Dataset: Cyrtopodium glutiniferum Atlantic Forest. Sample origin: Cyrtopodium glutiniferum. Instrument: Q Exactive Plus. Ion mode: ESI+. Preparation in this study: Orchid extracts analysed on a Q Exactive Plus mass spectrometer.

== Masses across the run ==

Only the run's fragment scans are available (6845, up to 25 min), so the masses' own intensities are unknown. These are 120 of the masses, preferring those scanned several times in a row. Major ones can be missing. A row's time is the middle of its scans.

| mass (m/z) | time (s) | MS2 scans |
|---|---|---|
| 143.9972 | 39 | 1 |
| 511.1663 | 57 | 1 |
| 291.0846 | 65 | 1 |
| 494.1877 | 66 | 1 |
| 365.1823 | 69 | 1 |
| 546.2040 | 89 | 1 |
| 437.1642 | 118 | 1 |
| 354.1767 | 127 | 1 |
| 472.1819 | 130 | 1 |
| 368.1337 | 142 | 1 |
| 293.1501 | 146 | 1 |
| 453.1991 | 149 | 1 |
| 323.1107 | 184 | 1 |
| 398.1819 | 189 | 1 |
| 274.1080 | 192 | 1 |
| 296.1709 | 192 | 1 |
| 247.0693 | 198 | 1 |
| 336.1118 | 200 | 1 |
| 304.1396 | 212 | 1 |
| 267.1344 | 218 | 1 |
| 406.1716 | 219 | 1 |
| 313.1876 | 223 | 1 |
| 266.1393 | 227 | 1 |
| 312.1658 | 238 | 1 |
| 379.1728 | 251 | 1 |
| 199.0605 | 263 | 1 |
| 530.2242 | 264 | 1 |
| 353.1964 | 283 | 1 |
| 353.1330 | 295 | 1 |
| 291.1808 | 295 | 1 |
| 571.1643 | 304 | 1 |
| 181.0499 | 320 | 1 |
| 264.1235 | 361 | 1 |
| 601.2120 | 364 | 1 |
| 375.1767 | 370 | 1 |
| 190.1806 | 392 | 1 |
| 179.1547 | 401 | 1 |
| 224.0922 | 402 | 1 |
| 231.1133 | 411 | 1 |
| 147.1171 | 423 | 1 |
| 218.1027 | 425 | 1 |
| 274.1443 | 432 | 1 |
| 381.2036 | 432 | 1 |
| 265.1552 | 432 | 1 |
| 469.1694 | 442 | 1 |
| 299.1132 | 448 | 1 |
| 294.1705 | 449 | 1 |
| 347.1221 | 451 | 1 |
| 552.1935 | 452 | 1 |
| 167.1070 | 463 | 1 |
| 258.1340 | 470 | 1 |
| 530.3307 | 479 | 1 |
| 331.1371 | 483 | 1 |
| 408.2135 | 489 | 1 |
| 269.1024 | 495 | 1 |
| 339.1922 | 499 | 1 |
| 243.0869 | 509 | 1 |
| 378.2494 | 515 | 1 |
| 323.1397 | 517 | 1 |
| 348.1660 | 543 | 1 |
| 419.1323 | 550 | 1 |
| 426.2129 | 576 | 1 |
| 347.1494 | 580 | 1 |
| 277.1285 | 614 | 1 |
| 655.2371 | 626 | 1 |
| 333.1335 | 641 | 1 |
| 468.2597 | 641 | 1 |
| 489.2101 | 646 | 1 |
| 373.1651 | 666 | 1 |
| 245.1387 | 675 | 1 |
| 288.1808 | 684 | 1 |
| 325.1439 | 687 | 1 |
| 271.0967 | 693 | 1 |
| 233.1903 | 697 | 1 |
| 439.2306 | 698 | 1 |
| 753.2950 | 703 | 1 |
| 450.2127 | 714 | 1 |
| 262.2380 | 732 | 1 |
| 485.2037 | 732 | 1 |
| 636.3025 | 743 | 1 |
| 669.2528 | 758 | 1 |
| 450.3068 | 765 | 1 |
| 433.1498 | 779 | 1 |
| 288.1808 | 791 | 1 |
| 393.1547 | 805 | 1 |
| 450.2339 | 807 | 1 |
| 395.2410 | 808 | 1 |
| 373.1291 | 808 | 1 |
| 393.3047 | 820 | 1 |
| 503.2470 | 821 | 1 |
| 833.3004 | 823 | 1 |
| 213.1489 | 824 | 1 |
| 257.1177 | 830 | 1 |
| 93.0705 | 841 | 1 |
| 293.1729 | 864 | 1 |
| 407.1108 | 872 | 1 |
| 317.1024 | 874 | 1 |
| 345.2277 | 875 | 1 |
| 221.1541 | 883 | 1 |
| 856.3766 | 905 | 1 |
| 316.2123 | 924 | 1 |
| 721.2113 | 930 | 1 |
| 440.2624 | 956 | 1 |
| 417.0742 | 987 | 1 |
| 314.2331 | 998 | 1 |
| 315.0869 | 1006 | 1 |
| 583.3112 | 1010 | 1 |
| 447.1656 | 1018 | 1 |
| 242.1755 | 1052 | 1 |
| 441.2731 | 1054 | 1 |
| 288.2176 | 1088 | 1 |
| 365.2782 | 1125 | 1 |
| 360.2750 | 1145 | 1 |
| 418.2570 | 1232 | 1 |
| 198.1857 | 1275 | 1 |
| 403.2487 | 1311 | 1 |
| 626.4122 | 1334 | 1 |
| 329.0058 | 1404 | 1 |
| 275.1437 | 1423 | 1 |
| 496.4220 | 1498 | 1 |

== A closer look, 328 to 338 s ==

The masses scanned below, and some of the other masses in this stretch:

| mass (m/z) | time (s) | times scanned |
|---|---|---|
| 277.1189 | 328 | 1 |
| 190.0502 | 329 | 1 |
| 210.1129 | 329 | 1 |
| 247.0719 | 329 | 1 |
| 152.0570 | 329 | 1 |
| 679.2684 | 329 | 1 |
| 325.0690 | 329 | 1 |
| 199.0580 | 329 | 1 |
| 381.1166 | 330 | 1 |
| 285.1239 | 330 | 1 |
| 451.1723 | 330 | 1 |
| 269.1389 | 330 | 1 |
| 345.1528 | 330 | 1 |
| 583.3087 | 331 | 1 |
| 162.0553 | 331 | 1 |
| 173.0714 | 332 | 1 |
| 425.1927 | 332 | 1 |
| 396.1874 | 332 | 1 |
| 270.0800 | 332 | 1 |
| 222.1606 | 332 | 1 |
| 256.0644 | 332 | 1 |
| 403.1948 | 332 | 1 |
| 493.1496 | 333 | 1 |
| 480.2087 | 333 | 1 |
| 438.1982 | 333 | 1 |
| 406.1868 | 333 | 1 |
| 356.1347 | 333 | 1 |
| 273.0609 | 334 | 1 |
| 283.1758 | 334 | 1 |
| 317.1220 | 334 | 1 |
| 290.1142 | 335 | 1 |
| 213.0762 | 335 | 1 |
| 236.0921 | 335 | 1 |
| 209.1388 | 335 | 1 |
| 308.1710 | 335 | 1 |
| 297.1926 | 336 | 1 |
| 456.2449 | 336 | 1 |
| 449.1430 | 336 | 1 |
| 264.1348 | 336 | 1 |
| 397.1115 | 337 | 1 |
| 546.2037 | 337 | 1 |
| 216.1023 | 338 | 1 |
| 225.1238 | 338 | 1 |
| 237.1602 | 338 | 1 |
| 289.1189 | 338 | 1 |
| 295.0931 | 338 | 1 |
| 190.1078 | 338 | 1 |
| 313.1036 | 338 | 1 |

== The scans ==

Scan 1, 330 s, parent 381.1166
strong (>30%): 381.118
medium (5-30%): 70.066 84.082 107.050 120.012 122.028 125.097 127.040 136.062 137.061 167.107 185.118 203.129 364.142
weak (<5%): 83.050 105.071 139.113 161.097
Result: By mass alone: 139.113 C9H15O+, 137.061 C8H9O2+, 136.062 C5H6N5+, 127.040 C6H7O3+, 125.097 C8H13O+, 107.050 C7H7O+, 105.071 C8H9+, 84.082 C5H10N+, 83.050 C5H7O+, 70.066 C4H8N+. Formula: undetermined. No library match.

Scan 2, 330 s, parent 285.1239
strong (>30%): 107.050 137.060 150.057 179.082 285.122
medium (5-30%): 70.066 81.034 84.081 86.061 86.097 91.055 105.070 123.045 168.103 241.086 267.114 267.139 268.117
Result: The ion is C16H17N2O3+. Confidence 0.99.
Peaks:
70.066: C4H8N+
81.034: C5H5O+
84.081: C5H10N+
86.061: C4H8NO+ (C12H9NO2 lost)
91.055: C7H7+ (C9H10N2O3 lost)
105.070: C8H9+ (C8H8N2O3 lost)
107.050: C7H7O+ (C9H10N2O2 lost)
123.045: C7H7O2+ (C9H10N2O lost)
137.060: C8H9O2+ (C8H8N2O lost)
179.082: C9H11N2O2+ (C7H6O lost)
267.114: C16H15N2O2+ (H2O lost)
285.122: precursor

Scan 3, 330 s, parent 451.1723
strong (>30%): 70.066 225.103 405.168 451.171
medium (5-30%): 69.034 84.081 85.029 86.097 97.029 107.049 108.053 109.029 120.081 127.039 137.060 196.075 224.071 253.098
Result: Ion formula probably C21H27N2O9+. Confidence 0.65.
Peaks:
69.034: C4H5O+
70.066: C4H8N+
84.081: C5H10N+
85.029: C4H5O2+
86.097: C5H12N+
97.029: C5H5O2+
107.049: C7H7O+
109.029: C6H5O2+
120.081: C8H10N+
127.039: C6H7O3+
137.060: C8H9O2+
224.071: C14H10NO2+
225.103: C14H13N2O+
253.098: C15H13N2O2+ (C6H14O7 lost)
405.168: C20H25N2O7+ (CH2O2 lost)
451.171: precursor

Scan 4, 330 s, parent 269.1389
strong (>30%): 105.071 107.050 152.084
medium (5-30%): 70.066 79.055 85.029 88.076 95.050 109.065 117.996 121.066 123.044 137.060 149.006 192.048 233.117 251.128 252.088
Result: Likely formula C14H20O5 ([M+H]+, ion C14H21O5+). Confidence 0.85.
Peaks:
79.055: C6H7+ (C8H14O5 lost)
85.029: C4H5O2+ (C10H16O3 lost)
95.050: C6H7O+ (C8H14O4 lost)
105.071: C8H9+ (C6H12O5 lost)
107.050: C7H7O+ (C7H14O4 lost)
109.065: C7H9O+ (C7H12O4 lost)
121.066: C8H9O+ (C6H12O4 lost)
123.044: C7H7O2+ (C7H14O3 lost)
137.060: C8H9O2+ (C6H12O3 lost)
152.084: C9H12O2+•

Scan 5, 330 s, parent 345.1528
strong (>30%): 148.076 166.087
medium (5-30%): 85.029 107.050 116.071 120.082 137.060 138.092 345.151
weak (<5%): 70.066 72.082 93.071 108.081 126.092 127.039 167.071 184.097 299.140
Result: Ion formula probably C14H26NaO8+. The call may need more than this one scan. Some main peaks are unassigned, so the spectrum may be mixed.

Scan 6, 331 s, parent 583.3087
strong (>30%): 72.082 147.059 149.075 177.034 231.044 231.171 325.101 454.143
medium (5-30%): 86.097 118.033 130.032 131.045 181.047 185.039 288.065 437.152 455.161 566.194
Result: By mass alone: 86.097 C5H12N+, 72.082 C4H10N+. Formula: undetermined. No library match.

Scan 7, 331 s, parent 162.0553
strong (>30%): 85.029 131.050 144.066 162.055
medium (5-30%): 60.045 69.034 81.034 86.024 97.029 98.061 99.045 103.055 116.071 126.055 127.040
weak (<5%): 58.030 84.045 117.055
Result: Ion formula probably C9H8NO2+.

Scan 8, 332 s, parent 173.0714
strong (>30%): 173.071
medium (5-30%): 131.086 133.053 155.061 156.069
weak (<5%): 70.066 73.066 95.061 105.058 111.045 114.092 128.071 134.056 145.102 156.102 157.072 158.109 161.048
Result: Likely formula C10H8N2O ([M+H]+, ion C10H9N2O+). Confidence 0.95.
Possible structures for C10H8N2O [M+H]+ (probability):
4-quinolylaldoxime, ON=Cc1ccnc2ccccc12: 0.10
none of these: 0.90
Peaks:
105.058: C7H7N+•
133.053: C8H7NO+•
155.061: C10H7N2+ (H2O lost)
156.069: C10H8N2+•
173.071: precursor

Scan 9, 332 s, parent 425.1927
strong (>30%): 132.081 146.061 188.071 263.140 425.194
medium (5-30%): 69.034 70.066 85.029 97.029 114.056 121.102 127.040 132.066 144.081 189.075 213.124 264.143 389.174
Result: Likely formula C20H28N2O8 ([M+H]+, ion C20H29N2O8+). Confidence 0.99.
Possible structures for C20H28N2O8 [M+H]+ (probability):
CC(CNC(Cc1c[nH]c2ccccc12)C(=O)O)OC1OC(CO)C(O)C(O)C1O (in silico): 0.08
CC(COC1OC(CO)C(O)C(O)C1O)NC(Cc1c[nH]c2ccccc12)C(=O)O (in silico): 0.05
none of these: 0.87
Peaks:
69.034: C4H5O+
70.066: C4H8N+
85.029: C4H5O2+
97.029: C5H5O2+
114.056: C5H8NO2+
121.102: C9H13+
127.040: C6H7O3+
132.066: C5H10NO3+
132.081: C9H10N+
144.081: C10H10N+
146.061: C9H8NO+
188.071: C11H10NO2+
213.124: C10H17N2O3+
263.140: C14H19N2O3+ (C6H10O5 lost)
425.194: precursor

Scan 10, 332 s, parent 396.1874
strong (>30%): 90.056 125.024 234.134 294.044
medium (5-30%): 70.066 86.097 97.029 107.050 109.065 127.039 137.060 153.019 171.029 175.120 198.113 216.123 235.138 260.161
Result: Likely formula C16H29NO10 ([M+H]+, ion C16H30NO10+). Confidence 0.98.
Peaks:
70.066: C4H8N+
86.097: C5H12N+
90.056: C3H8NO2+
97.029: C5H5O2+
107.050: C7H7O+
109.065: C7H9O+
125.024: C6H5O3+
127.039: C6H7O3+
137.060: C8H9O2+
153.019: C7H5O4+
171.029: C7H7O5+
198.113: C10H16NO3+ (C6H14O7 lost)
216.123: C10H18NO4+ (C6H12O6 lost)
234.134: C10H20NO5+ (C6H10O5 lost)

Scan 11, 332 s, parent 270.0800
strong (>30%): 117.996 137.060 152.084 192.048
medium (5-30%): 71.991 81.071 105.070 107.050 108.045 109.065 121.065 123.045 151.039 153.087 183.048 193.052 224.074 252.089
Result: Likely formula C12H15NO4S ([M+H]+, ion C12H16NO4S+). Confidence 0.82.
Peaks:
71.991: C2H2NS+ (C10H14O4 lost)
81.071: C6H9+ (C6H7NO4S lost)
105.070: C8H9+ (C4H7NO4S lost)
107.050: C7H7O+ (C5H9NO3S lost)
108.045: C6H6NO+ (C6H10O3S lost)
109.065: C7H9O+ (C5H7NO3S lost)
117.996: C3H4NO2S+ (C9H12O2 lost)
121.065: C8H9O+ (C4H7NO3S lost)
123.045: C7H7O2+ (C5H9NO2S lost)
137.060: C8H9O2+ (C4H7NO2S lost)
151.039: C8H7O3+ (C4H9NOS lost)
152.084: C9H12O2+•
183.048: C9H11O2S+ (C3H5NO2 lost)
192.048: C10H10NOS+ (C2H6O3 lost)
224.074: C11H14NO2S+ (CH2O2 lost)

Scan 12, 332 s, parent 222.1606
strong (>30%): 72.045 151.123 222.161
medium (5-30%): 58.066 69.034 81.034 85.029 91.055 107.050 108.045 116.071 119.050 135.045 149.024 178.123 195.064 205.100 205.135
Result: Ion formula probably C12H20N3O+. This scan alone may not settle the call. Confidence 0.85.
Peaks:
58.066: C3H8N+ (C9H12N2O lost)
69.034: C4H5O+ (C8H15N3 lost)
72.045: C3H6NO+ (C9H14N2 lost)
81.034: C5H5O+ (C7H15N3 lost)
91.055: C7H7+ (C5H13N3O lost)
107.050: C7H7O+ (C5H13N3 lost)
108.045: C6H6NO+ (C6H14N2 lost)
119.050: C8H7O+ (C4H13N3 lost)
151.123: C9H15N2+ (C3H5NO lost)
178.123: C11H16NO+ (CH4N2 lost)
205.135: C12H17N2O+ (NH3 lost)
222.161: precursor

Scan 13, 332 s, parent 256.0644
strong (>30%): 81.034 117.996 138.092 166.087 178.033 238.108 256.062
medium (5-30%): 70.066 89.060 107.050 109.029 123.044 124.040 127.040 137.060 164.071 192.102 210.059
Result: Likely formula C11H13NO4S ([M+H]+, ion C11H14NO4S+). Confidence 0.82.
Peaks:
70.066: C4H8N+ (C7H6O4S lost)
81.034: C5H5O+ (C6H9NO3S lost)
89.060: C4H9O2+ (C7H5NO2S lost)
107.050: C7H7O+ (C4H7NO3S lost)
109.029: C6H5O2+ (C5H9NO2S lost)
117.996: C3H4NO2S+ (C8H10O2 lost)
123.044: C7H7O2+ (C4H7NO2S lost)
124.040: C6H6NO2+ (C5H8O2S lost)
127.040: C6H7O3+ (C5H7NOS lost)
137.060: C8H9O2+ (C3H5NO2S lost)
138.092: C8H12NO+ (C3H2O3S lost)
164.071: C9H10NO2+ (C2H4O2S lost)
166.087: C9H12NO2+ (C2H2O2S lost)
178.033: C9H8NOS+ (C2H6O3 lost)
192.102: C11H14NO2+ (O2S lost)
210.059: C10H12NO2S+ (CH2O2 lost)

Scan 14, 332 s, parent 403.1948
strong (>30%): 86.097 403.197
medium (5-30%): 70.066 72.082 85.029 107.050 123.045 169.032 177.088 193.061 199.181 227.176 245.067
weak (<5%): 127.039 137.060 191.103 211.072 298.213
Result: By mass alone: 127.039 C6H7O3+, 123.045 C7H7O2+, 107.050 C7H7O+, 86.097 C5H12N+, 85.029 C4H5O2+, 72.082 C4H10N+, 70.066 C4H8N+. Formula: undetermined. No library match.

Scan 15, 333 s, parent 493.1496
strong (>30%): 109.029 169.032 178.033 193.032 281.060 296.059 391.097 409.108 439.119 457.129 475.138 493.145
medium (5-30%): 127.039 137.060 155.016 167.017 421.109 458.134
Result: Losses from the precursor: 2 H2O to 457.129, 3 H2O to 439.119. By mass alone: 137.060 C8H9O2+, 127.039 C6H7O3+, 109.029 C6H5O2+. Formula: undetermined. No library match.

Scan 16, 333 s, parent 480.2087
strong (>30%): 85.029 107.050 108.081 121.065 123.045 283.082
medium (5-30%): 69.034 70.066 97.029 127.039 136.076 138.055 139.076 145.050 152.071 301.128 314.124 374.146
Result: The ion is C20H34NO12+. Confidence 1.00.
Peaks:
69.034: C4H5O+
85.029: C4H5O2+
97.029: C5H5O2+
107.050: C7H7O+
121.065: C8H9O+
123.045: C7H7O2+
127.039: C6H7O3+
139.076: C8H11O2+
145.050: C6H9O4+
152.071: C8H10NO2+
374.146: C16H24NO9+ (C4H10O3 lost)

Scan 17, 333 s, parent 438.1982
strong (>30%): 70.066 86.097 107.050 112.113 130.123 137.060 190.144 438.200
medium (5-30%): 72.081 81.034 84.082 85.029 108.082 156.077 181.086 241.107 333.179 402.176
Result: The ion is C18H32NO11+. This scan alone may not settle the call. Confidence 0.96.
Peaks:
81.034: C5H5O+
85.029: C4H5O2+
107.050: C7H7O+
137.060: C8H9O2+
181.086: C10H13O3+
190.144: C9H20NO3+
438.200: precursor

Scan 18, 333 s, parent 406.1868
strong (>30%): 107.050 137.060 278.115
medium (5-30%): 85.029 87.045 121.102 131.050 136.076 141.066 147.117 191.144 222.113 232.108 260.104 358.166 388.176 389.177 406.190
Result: By mass alone: 141.066 C6H9N2O2+, 136.076 C8H10NO+, 131.050 C9H7O+, 121.102 C9H13+, 107.050 C7H7O+, 87.045 C4H7O2+, 85.029 C4H5O2+. Formula: undetermined. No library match.

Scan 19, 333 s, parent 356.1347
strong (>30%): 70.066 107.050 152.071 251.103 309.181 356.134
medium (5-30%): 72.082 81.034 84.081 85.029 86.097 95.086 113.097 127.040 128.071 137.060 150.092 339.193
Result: Likely formula C16H21NO8 ([M+H]+, ion C16H22NO8+). Confidence 0.79.
Peaks:
70.066: C4H8N+
72.082: C4H10N+
81.034: C5H5O+
84.081: C5H10N+
85.029: C4H5O2+
86.097: C5H12N+
95.086: C7H11+
107.050: C7H7O+
113.097: C7H13O+
127.040: C6H7O3+
128.071: C6H10NO2+
137.060: C8H9O2+
150.092: C9H12NO+
152.071: C8H10NO2+
356.134: precursor

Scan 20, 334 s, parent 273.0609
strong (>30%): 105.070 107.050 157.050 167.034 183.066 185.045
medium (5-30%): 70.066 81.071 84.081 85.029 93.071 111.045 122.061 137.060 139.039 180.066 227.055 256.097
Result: Level 4: C11H13O8+.
Peaks:
81.071: C6H9+ (C5H4O8 lost)
85.029: C4H5O2+ (C7H8O6 lost)
93.071: C7H9+ (C4H4O8 lost)
105.070: C8H9+ (C3H4O8 lost)
107.050: C7H7O+ (C4H6O7 lost)
111.045: C6H7O2+ (C5H6O6 lost)
137.060: C8H9O2+ (C3H4O6 lost)
139.039: C7H7O3+ (C4H6O5 lost)
157.050: C7H9O4+ (C4H4O4 lost)
167.034: C8H7O4+ (C3H6O4 lost)
183.066: C9H11O4+ (C2H2O4 lost)
185.045: C8H9O5+ (C3H4O3 lost)

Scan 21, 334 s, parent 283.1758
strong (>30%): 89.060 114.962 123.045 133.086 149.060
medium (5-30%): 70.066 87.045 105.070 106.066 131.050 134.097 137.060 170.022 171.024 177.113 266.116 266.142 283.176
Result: By mass alone: 134.097 C9H12N+, 133.086 C6H13O3+, 106.066 C7H8N+, 89.060 C4H9O2+, 70.066 C4H8N+. Formula: undetermined. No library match.

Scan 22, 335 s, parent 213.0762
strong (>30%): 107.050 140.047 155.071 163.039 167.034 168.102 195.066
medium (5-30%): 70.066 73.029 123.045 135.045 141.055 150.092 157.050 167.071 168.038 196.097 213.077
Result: Likely formula C10H12O5 ([M+H]+, ion C10H13O5+). Confidence 1.00.
Peaks:
73.029: C3H5O2+ (C7H8O3 lost)
107.050: C7H7O+ (C3H6O4 lost)
123.045: C7H7O2+ (C3H6O3 lost)
135.045: C8H7O2+ (C2H6O3 lost)
140.047: C7H8O3+•
141.055: C7H9O3+ (C3H4O2 lost)
155.071: C8H11O3+ (C2H2O2 lost)
157.050: C7H9O4+ (C3H4O lost)
163.039: C9H7O3+
167.034: C8H7O4+ (C2H6O lost)
167.071: C9H11O3+ (CH2O2 lost)
195.066: C10H11O4+ (H2O lost)
213.077: precursor

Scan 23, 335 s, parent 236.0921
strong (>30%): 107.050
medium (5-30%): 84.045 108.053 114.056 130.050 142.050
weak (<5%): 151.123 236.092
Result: The ion is C12H14NO4+. Confidence 1.00.
Peaks:
84.045: C4H6NO+ (C8H8O3 lost)
107.050: C7H7O+ (C5H7NO3 lost)
114.056: C5H8NO2+ (C7H6O2 lost)
130.050: C5H8NO3+ (C7H6O lost)
142.050: C6H8NO3+ (C6H6O lost)
236.092: precursor

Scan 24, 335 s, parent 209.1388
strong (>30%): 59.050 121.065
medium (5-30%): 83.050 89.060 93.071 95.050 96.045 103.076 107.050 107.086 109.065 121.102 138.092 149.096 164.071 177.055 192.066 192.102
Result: Likely formula C9H20O5 ([M+H]+, ion C9H21O5+). Confidence 0.78.
Possible structures for C9H20O5 [M+H]+ (probability):
COCCOCCOCCOCCO: 0.46
none of these: 0.54
Peaks:
59.050: C3H7O+ (C6H14O4 lost)
83.050: C5H7O+
89.060: C4H9O2+ (C5H12O3 lost)
93.071: C7H9+
95.050: C6H7O+
103.076: C5H11O2+ (C4H10O3 lost)
107.050: C7H7O+
107.086: C8H11+
109.065: C7H9O+
121.065: C8H9O+

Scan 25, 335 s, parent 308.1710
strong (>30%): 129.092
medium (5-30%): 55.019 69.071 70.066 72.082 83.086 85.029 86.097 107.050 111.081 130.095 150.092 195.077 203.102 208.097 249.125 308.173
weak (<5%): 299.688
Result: Likely formula C13H22O7 ([M+NH4]+, ion C13H26NO7+). Confidence 0.99.
Peaks:
55.019: C3H3O+
69.071: C5H9+
83.086: C6H11+
85.029: C4H5O2+
107.050: C7H7O+
111.081: C7H11O+ (C6H15NO6 lost)
129.092: C7H13O2+ (C6H13NO5 lost)
150.092: C9H12NO+
208.097: C11H14NO3+
308.173: precursor

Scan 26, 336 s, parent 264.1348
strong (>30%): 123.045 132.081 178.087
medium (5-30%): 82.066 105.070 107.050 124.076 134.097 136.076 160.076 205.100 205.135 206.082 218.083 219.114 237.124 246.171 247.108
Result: Ion formula probably C13H18N3O3+. Confidence 0.65.
Peaks:
82.066: C5H8N+ (C8H10N2O3 lost)
105.070: C8H9+ (C5H9N3O3 lost)
107.050: C7H7O+ (C6H11N3O2 lost)
123.045: C7H7O2+ (C6H11N3O lost)
124.076: C7H10NO+ (C6H8N2O2 lost)
132.081: C9H10N+ (C4H8N2O3 lost)
134.097: C9H12N+ (C4H6N2O3 lost)
136.076: C8H10NO+ (C5H8N2O2 lost)
160.076: C10H10NO+ (C3H8N2O2 lost)
178.087: C10H12NO2+ (C3H6N2O lost)
205.135: C12H17N2O+ (CHNO2 lost)
206.082: C11H12NO3+ (C2H6N2 lost)
218.083: C12H12NO3+ (CH6N2 lost)
219.114: C12H15N2O2+ (CH3NO lost)
247.108: C13H15N2O3+ (NH3 lost)

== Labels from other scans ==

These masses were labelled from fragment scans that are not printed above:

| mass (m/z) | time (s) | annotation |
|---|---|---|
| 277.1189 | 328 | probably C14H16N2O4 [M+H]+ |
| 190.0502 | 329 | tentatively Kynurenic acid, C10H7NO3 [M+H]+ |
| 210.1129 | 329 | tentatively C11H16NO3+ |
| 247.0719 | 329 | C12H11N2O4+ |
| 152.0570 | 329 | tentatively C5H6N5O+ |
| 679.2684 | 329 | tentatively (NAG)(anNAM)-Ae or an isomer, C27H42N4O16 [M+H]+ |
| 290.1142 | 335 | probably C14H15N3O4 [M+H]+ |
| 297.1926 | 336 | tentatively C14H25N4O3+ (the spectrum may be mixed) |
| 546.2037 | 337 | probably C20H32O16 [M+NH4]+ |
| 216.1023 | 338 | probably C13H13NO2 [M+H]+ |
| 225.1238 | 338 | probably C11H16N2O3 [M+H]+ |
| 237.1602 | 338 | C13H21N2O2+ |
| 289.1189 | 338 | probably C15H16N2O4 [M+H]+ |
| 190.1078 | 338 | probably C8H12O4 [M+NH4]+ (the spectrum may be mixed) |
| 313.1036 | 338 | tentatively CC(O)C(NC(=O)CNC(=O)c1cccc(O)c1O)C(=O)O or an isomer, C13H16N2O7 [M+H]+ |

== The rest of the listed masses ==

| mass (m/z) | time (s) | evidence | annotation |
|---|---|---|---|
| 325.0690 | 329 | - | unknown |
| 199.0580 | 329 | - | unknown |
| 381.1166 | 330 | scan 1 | unknown |
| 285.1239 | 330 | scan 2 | C16H17N2O3+ |
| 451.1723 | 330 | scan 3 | tentatively C21H27N2O9+ |
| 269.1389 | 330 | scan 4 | probably C14H20O5 [M+H]+ |
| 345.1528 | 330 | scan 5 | tentatively C14H26NaO8+ (the spectrum may be mixed) |
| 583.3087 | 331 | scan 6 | unknown |
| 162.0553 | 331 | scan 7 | tentatively C9H8NO2+ |
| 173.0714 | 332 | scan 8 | probably C10H8N2O [M+H]+ |
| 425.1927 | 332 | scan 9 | probably C20H28N2O8 [M+H]+ |
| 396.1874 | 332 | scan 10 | probably C16H29NO10 [M+H]+ |
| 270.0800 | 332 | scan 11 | probably C12H15NO4S [M+H]+ |
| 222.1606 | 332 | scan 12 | tentatively C12H20N3O+ |
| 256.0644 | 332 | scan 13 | probably C11H13NO4S [M+H]+ |
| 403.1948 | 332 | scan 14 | unknown |
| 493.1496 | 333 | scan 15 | unknown |
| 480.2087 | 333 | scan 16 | C20H34NO12+ |
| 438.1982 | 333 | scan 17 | probably C18H32NO11+ |
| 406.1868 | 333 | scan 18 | unknown |
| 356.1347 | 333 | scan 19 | probably C16H21NO8 [M+H]+ |
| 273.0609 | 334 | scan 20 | C11H13O8+ |
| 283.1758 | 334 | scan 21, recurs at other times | unknown (perhaps background, or a peak's tail) |
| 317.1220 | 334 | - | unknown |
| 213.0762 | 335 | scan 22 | probably C10H12O5 [M+H]+ |
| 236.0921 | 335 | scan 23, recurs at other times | C12H14NO4+ (perhaps background, or a peak's tail) |
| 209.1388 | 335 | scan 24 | probably C9H20O5 [M+H]+ |
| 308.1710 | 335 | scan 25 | probably C13H22O7 [M+NH4]+ |
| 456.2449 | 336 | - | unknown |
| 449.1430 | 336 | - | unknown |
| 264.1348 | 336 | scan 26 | tentatively C13H18N3O3+ |
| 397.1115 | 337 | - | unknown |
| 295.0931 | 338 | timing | probably [M+H-H2O]+ of the molecule that gives 313.1036 (tentatively CC(O)C(NC(=O)CNC(=O)c1cccc(O)c1O)C(=O)O or an isomer) |

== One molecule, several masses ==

- At 338 s, 2 masses probably come from one molecule, tentatively CC(O)C(NC(=O)CNC(=O)c1cccc(O)c1O)C(=O)O or an isomer (C13H16N2O7): 313.1036 [M+H]+ and 295.0931 [M+H-H2O]+.